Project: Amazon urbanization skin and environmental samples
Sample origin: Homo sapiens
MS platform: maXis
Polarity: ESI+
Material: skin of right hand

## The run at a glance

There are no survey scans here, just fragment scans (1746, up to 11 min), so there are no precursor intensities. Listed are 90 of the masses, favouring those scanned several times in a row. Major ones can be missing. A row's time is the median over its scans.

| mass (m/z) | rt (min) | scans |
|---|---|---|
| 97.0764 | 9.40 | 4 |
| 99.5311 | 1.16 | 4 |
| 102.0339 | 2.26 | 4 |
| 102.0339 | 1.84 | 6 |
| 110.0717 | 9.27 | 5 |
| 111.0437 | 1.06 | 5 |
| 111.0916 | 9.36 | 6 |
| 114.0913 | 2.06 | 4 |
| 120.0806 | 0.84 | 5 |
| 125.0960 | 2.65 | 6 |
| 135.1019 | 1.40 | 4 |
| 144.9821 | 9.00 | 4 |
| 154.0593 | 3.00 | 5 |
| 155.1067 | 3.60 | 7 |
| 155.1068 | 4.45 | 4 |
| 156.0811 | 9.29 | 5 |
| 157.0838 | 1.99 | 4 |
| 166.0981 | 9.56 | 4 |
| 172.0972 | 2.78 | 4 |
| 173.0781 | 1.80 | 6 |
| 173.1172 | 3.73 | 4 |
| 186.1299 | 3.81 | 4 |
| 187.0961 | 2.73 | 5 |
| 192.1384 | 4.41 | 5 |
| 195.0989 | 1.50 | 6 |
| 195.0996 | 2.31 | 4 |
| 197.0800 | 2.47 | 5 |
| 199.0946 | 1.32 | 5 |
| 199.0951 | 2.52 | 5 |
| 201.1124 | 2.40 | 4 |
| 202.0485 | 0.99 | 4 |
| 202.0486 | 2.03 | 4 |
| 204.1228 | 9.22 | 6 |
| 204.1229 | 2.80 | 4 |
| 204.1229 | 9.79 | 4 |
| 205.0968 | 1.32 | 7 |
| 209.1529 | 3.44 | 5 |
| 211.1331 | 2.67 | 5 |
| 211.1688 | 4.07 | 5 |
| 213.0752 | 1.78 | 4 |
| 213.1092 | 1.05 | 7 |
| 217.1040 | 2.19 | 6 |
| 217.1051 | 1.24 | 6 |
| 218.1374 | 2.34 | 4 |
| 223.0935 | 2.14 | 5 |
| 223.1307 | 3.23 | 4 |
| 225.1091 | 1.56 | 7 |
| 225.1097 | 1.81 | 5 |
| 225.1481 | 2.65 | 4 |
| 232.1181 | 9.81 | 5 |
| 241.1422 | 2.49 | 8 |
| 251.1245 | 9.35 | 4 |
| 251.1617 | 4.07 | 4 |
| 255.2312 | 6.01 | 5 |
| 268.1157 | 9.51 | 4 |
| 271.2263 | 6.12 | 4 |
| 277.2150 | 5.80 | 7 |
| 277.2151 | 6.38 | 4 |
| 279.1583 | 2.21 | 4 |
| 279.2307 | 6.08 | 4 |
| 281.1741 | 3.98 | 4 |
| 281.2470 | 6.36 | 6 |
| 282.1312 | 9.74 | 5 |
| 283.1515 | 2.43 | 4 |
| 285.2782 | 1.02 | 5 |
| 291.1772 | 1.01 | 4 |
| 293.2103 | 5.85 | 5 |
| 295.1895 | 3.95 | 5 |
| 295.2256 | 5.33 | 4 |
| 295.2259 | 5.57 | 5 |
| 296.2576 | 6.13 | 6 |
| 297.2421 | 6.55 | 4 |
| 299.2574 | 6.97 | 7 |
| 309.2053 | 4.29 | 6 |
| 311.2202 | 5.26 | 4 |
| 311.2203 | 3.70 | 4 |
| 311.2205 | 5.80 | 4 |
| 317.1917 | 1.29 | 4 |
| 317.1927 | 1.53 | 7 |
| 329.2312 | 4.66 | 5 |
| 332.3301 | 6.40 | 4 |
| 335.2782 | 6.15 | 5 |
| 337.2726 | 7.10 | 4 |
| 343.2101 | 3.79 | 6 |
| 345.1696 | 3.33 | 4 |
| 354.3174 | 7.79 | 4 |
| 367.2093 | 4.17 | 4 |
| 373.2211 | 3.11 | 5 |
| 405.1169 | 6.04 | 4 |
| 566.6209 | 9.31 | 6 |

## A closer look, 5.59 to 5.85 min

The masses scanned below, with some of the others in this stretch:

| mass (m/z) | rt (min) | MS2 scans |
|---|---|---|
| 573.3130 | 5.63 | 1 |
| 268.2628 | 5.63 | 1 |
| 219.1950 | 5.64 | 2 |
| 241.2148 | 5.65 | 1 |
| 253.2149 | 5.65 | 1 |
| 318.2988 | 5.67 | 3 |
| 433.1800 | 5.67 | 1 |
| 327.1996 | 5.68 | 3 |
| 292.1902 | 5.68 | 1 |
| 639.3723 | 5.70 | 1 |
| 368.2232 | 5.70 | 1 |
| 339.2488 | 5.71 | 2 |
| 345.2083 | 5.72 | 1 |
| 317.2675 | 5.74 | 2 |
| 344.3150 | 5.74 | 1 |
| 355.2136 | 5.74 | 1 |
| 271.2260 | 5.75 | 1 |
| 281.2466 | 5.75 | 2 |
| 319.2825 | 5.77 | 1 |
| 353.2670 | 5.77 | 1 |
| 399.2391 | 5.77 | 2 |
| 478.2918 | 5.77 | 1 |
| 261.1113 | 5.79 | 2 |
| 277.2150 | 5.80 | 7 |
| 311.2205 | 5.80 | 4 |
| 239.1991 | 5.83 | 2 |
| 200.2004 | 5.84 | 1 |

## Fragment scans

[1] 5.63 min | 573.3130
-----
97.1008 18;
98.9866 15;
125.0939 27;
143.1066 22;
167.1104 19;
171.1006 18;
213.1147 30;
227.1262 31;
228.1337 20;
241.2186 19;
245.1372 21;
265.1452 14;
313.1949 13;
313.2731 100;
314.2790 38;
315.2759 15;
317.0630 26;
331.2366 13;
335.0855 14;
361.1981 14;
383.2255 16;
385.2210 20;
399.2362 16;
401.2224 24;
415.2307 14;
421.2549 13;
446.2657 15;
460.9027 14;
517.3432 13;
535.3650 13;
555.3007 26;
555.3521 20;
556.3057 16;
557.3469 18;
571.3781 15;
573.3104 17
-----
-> Mass differences fit H2O to 555.3007. Low-mass fragments fit 97.1008 C7H13+.

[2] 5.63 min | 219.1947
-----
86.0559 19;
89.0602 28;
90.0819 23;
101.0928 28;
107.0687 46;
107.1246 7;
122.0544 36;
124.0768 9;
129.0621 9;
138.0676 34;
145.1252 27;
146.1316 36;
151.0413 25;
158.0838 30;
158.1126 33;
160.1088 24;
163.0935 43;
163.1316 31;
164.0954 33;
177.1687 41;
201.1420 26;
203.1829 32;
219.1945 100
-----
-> Tentative composition C12H27O3+. The call may need more than this one scan. Some main peaks are unassigned, so the spectrum may be mixed.

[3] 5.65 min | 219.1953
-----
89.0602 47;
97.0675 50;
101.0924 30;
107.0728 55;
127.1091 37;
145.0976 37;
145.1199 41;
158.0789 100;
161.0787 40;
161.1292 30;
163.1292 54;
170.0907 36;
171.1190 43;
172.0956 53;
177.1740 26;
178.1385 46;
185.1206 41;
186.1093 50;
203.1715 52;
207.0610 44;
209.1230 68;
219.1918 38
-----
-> Tentative composition C12H27O3+. The call may need more than this one scan. Some main peaks are unassigned, so the spectrum may be mixed.

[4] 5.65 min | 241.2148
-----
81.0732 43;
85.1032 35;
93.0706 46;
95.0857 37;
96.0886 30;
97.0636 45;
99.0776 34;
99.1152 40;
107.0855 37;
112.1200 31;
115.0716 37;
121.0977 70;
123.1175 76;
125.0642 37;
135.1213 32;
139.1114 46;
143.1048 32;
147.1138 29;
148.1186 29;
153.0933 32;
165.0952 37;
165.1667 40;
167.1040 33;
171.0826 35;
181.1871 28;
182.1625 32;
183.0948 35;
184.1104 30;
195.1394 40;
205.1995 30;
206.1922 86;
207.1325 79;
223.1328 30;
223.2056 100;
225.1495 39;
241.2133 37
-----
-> Low-mass fragments fit 95.0857 C7H11+.

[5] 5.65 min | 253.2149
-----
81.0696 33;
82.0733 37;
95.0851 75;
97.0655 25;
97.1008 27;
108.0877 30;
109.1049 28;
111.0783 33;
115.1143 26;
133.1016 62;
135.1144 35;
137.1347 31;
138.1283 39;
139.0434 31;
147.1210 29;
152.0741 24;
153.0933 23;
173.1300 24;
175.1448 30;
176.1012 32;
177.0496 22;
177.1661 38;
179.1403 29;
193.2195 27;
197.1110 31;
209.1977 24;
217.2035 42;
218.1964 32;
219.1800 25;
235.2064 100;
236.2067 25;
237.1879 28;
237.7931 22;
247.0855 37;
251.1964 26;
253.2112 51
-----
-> Low-mass fragments fit 97.1008 C7H13+, 95.0851 C7H11+, 81.0696 C6H9+.

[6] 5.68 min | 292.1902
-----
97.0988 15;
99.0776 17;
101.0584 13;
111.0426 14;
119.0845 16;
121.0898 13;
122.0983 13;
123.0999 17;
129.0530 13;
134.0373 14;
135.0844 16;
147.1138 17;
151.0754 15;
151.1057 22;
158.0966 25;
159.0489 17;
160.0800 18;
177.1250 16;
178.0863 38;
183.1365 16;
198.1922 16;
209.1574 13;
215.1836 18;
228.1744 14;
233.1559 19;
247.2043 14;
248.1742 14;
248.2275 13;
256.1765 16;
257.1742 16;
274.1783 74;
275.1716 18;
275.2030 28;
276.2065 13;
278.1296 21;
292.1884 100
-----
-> Likely formula C17H25NO3 ([M+H]+, ion C17H26NO3+).

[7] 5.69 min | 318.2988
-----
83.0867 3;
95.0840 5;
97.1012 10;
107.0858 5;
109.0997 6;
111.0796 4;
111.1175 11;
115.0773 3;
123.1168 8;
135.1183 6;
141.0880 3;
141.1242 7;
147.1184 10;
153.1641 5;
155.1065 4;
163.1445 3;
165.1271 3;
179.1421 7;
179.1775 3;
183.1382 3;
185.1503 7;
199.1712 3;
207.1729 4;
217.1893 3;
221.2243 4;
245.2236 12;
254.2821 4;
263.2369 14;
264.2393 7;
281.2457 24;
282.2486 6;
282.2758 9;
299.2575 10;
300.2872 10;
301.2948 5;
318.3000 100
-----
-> Mass differences fit H2O to 300.2872, 2 H2O to 282.2758, CH2O2 + H2O to 254.2821. Low-mass fragments fit 111.1175 C8H15+, 107.0858 C8H11+, 97.1012 C7H13+, 83.0867 C6H11+.

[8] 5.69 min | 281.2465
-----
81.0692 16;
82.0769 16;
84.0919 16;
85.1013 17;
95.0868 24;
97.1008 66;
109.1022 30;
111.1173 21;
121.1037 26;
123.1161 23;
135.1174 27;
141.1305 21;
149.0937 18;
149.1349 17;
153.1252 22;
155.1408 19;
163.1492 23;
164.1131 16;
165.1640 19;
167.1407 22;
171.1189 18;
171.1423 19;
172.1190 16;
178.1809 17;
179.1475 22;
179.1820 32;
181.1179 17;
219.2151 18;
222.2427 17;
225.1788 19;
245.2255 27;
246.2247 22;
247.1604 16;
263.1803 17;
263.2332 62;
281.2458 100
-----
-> Composition C18H33O2+; not identified further.

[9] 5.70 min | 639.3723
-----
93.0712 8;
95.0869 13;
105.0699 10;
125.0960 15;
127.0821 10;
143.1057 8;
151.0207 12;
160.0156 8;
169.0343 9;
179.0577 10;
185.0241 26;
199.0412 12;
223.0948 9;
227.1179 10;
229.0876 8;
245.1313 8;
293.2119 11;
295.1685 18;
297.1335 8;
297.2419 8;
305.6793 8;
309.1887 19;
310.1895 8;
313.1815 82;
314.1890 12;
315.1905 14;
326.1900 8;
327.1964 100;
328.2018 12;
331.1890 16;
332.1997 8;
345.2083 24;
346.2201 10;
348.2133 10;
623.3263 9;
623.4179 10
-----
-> Low-mass fragments fit 105.0699 C8H9+.

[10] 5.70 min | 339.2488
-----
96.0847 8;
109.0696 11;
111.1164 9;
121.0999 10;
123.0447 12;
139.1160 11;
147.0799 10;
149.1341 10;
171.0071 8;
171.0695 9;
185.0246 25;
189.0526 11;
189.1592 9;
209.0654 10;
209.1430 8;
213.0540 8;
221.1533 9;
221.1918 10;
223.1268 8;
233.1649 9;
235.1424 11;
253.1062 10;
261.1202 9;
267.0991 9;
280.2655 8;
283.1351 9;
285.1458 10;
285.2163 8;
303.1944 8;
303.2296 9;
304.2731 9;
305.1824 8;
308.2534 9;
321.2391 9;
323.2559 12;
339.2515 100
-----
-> Tentative composition C18H36NaO4+. Another ion of the same compound would help confirm this.

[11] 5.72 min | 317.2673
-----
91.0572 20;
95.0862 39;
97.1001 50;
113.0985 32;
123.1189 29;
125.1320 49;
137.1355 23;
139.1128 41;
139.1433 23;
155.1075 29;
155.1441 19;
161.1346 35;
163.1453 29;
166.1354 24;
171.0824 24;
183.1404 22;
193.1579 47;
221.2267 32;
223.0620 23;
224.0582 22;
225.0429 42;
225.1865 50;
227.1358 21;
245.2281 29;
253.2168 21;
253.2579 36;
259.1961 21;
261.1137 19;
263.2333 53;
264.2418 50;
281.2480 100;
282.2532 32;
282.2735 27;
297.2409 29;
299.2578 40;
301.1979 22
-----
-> Tentative composition C18H37O4+.

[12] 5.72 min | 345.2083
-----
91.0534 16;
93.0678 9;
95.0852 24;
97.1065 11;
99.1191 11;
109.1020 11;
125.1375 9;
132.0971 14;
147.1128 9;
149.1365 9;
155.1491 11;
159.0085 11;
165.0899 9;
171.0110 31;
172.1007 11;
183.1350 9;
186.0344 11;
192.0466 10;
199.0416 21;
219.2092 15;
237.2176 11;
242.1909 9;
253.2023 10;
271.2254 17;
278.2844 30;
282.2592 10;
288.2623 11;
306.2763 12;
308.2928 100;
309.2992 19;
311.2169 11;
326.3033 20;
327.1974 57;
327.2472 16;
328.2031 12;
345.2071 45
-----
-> Tentative composition C21H29O4+. The call may need more than this one scan. Some main peaks are unassigned, so the spectrum may be mixed.

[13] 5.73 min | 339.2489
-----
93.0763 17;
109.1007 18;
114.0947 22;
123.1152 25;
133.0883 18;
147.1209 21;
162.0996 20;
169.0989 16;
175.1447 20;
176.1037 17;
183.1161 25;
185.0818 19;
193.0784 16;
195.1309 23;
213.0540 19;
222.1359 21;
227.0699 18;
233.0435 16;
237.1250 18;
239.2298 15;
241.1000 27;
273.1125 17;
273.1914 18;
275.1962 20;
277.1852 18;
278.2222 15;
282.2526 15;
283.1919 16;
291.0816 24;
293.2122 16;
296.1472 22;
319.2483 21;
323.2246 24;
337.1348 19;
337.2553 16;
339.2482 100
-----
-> Tentative composition C18H36NaO4+. Another ion of the same compound would help confirm this. Some main peaks are unassigned, so the spectrum may be mixed.

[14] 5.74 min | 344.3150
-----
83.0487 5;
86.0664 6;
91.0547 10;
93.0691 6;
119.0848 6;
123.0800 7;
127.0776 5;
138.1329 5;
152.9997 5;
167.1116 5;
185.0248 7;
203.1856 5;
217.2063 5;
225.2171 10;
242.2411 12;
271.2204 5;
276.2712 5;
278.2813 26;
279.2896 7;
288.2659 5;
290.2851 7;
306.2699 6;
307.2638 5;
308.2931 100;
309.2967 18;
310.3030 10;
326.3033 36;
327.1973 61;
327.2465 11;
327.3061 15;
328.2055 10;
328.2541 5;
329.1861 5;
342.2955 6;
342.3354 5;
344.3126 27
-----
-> Tentative composition C20H42NO3+.

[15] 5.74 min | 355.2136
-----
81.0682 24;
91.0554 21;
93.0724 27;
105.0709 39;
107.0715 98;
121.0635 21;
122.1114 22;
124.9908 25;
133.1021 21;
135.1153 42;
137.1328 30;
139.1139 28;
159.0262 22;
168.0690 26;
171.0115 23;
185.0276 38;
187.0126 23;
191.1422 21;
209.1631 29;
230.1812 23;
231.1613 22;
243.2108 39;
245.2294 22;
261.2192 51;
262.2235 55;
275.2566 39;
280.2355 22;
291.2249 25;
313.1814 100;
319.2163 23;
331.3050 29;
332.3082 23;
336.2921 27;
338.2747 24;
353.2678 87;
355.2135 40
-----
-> Mass differences fit SO3 to 275.2566. Low-mass fragments fit 137.1328 C10H17+, 133.1021 C10H13+, 105.0709 C8H9+.

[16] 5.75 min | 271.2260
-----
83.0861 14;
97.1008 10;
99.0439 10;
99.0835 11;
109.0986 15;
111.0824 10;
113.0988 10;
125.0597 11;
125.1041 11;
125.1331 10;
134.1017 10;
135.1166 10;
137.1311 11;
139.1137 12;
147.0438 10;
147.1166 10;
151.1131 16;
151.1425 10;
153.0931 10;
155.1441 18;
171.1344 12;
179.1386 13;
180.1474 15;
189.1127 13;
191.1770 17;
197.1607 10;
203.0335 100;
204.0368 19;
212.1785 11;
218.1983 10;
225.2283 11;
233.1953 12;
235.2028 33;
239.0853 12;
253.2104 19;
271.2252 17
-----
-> Tentative composition C16H31O3+. This scan alone may not settle the call. Some main peaks are unassigned, so the spectrum may be mixed.

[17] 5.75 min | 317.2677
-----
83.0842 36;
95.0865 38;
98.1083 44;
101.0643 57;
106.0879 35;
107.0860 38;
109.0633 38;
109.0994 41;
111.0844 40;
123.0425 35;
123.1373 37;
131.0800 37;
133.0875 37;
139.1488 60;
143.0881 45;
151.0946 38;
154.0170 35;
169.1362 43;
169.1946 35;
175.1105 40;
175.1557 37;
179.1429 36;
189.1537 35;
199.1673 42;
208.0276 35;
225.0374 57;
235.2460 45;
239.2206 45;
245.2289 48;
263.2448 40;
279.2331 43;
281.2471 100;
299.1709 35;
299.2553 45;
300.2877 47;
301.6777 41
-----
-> Tentative composition C18H37O4+. Some main peaks are unassigned, so the spectrum may be mixed.

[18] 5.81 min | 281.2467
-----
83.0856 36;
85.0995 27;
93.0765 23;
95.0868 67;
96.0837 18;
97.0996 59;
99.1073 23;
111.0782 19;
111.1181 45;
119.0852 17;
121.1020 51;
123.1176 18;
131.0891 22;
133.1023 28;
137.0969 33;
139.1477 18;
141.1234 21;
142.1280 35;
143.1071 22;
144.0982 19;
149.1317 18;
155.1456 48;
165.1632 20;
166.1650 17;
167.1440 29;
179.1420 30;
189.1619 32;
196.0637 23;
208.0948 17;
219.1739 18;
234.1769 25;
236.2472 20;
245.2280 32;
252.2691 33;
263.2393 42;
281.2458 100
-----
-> Low-mass fragments fit 167.1440 C11H19O+, 165.1632 C12H21+, 143.1071 C8H15O2+, 139.1477 C10H19+, 137.0969 C9H13O+, 123.1176 C9H15+, 121.1020 C9H13+, 83.0856 C6H11+.

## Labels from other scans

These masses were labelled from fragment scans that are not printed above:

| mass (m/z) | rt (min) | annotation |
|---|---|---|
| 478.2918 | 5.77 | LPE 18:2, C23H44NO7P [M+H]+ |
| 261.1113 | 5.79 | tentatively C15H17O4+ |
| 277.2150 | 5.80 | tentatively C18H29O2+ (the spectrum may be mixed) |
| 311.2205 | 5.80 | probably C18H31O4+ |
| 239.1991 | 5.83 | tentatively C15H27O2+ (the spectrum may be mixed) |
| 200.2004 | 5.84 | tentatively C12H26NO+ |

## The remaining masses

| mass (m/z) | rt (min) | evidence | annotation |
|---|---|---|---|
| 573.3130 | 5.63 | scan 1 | unassigned |
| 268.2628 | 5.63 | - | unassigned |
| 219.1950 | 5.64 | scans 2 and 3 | tentatively C12H27O3+ (the spectrum may be mixed) |
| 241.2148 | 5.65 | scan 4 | unassigned |
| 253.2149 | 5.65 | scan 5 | unassigned |
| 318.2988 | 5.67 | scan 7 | unassigned |
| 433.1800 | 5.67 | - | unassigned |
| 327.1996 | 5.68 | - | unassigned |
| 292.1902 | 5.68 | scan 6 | probably C17H25NO3 [M+H]+ |
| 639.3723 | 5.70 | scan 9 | unassigned |
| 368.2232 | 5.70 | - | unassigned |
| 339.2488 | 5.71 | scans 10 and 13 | tentatively C18H36NaO4+ |
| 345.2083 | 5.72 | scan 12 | tentatively C21H29O4+ (the spectrum may be mixed) |
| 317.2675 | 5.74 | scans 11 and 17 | tentatively C18H37O4+ |
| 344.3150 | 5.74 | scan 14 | tentatively C20H42NO3+ |
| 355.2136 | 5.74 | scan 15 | unassigned |
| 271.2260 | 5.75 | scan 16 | tentatively C16H31O3+ (the spectrum may be mixed) |
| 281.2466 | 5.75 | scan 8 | probably C18H33O2+ |
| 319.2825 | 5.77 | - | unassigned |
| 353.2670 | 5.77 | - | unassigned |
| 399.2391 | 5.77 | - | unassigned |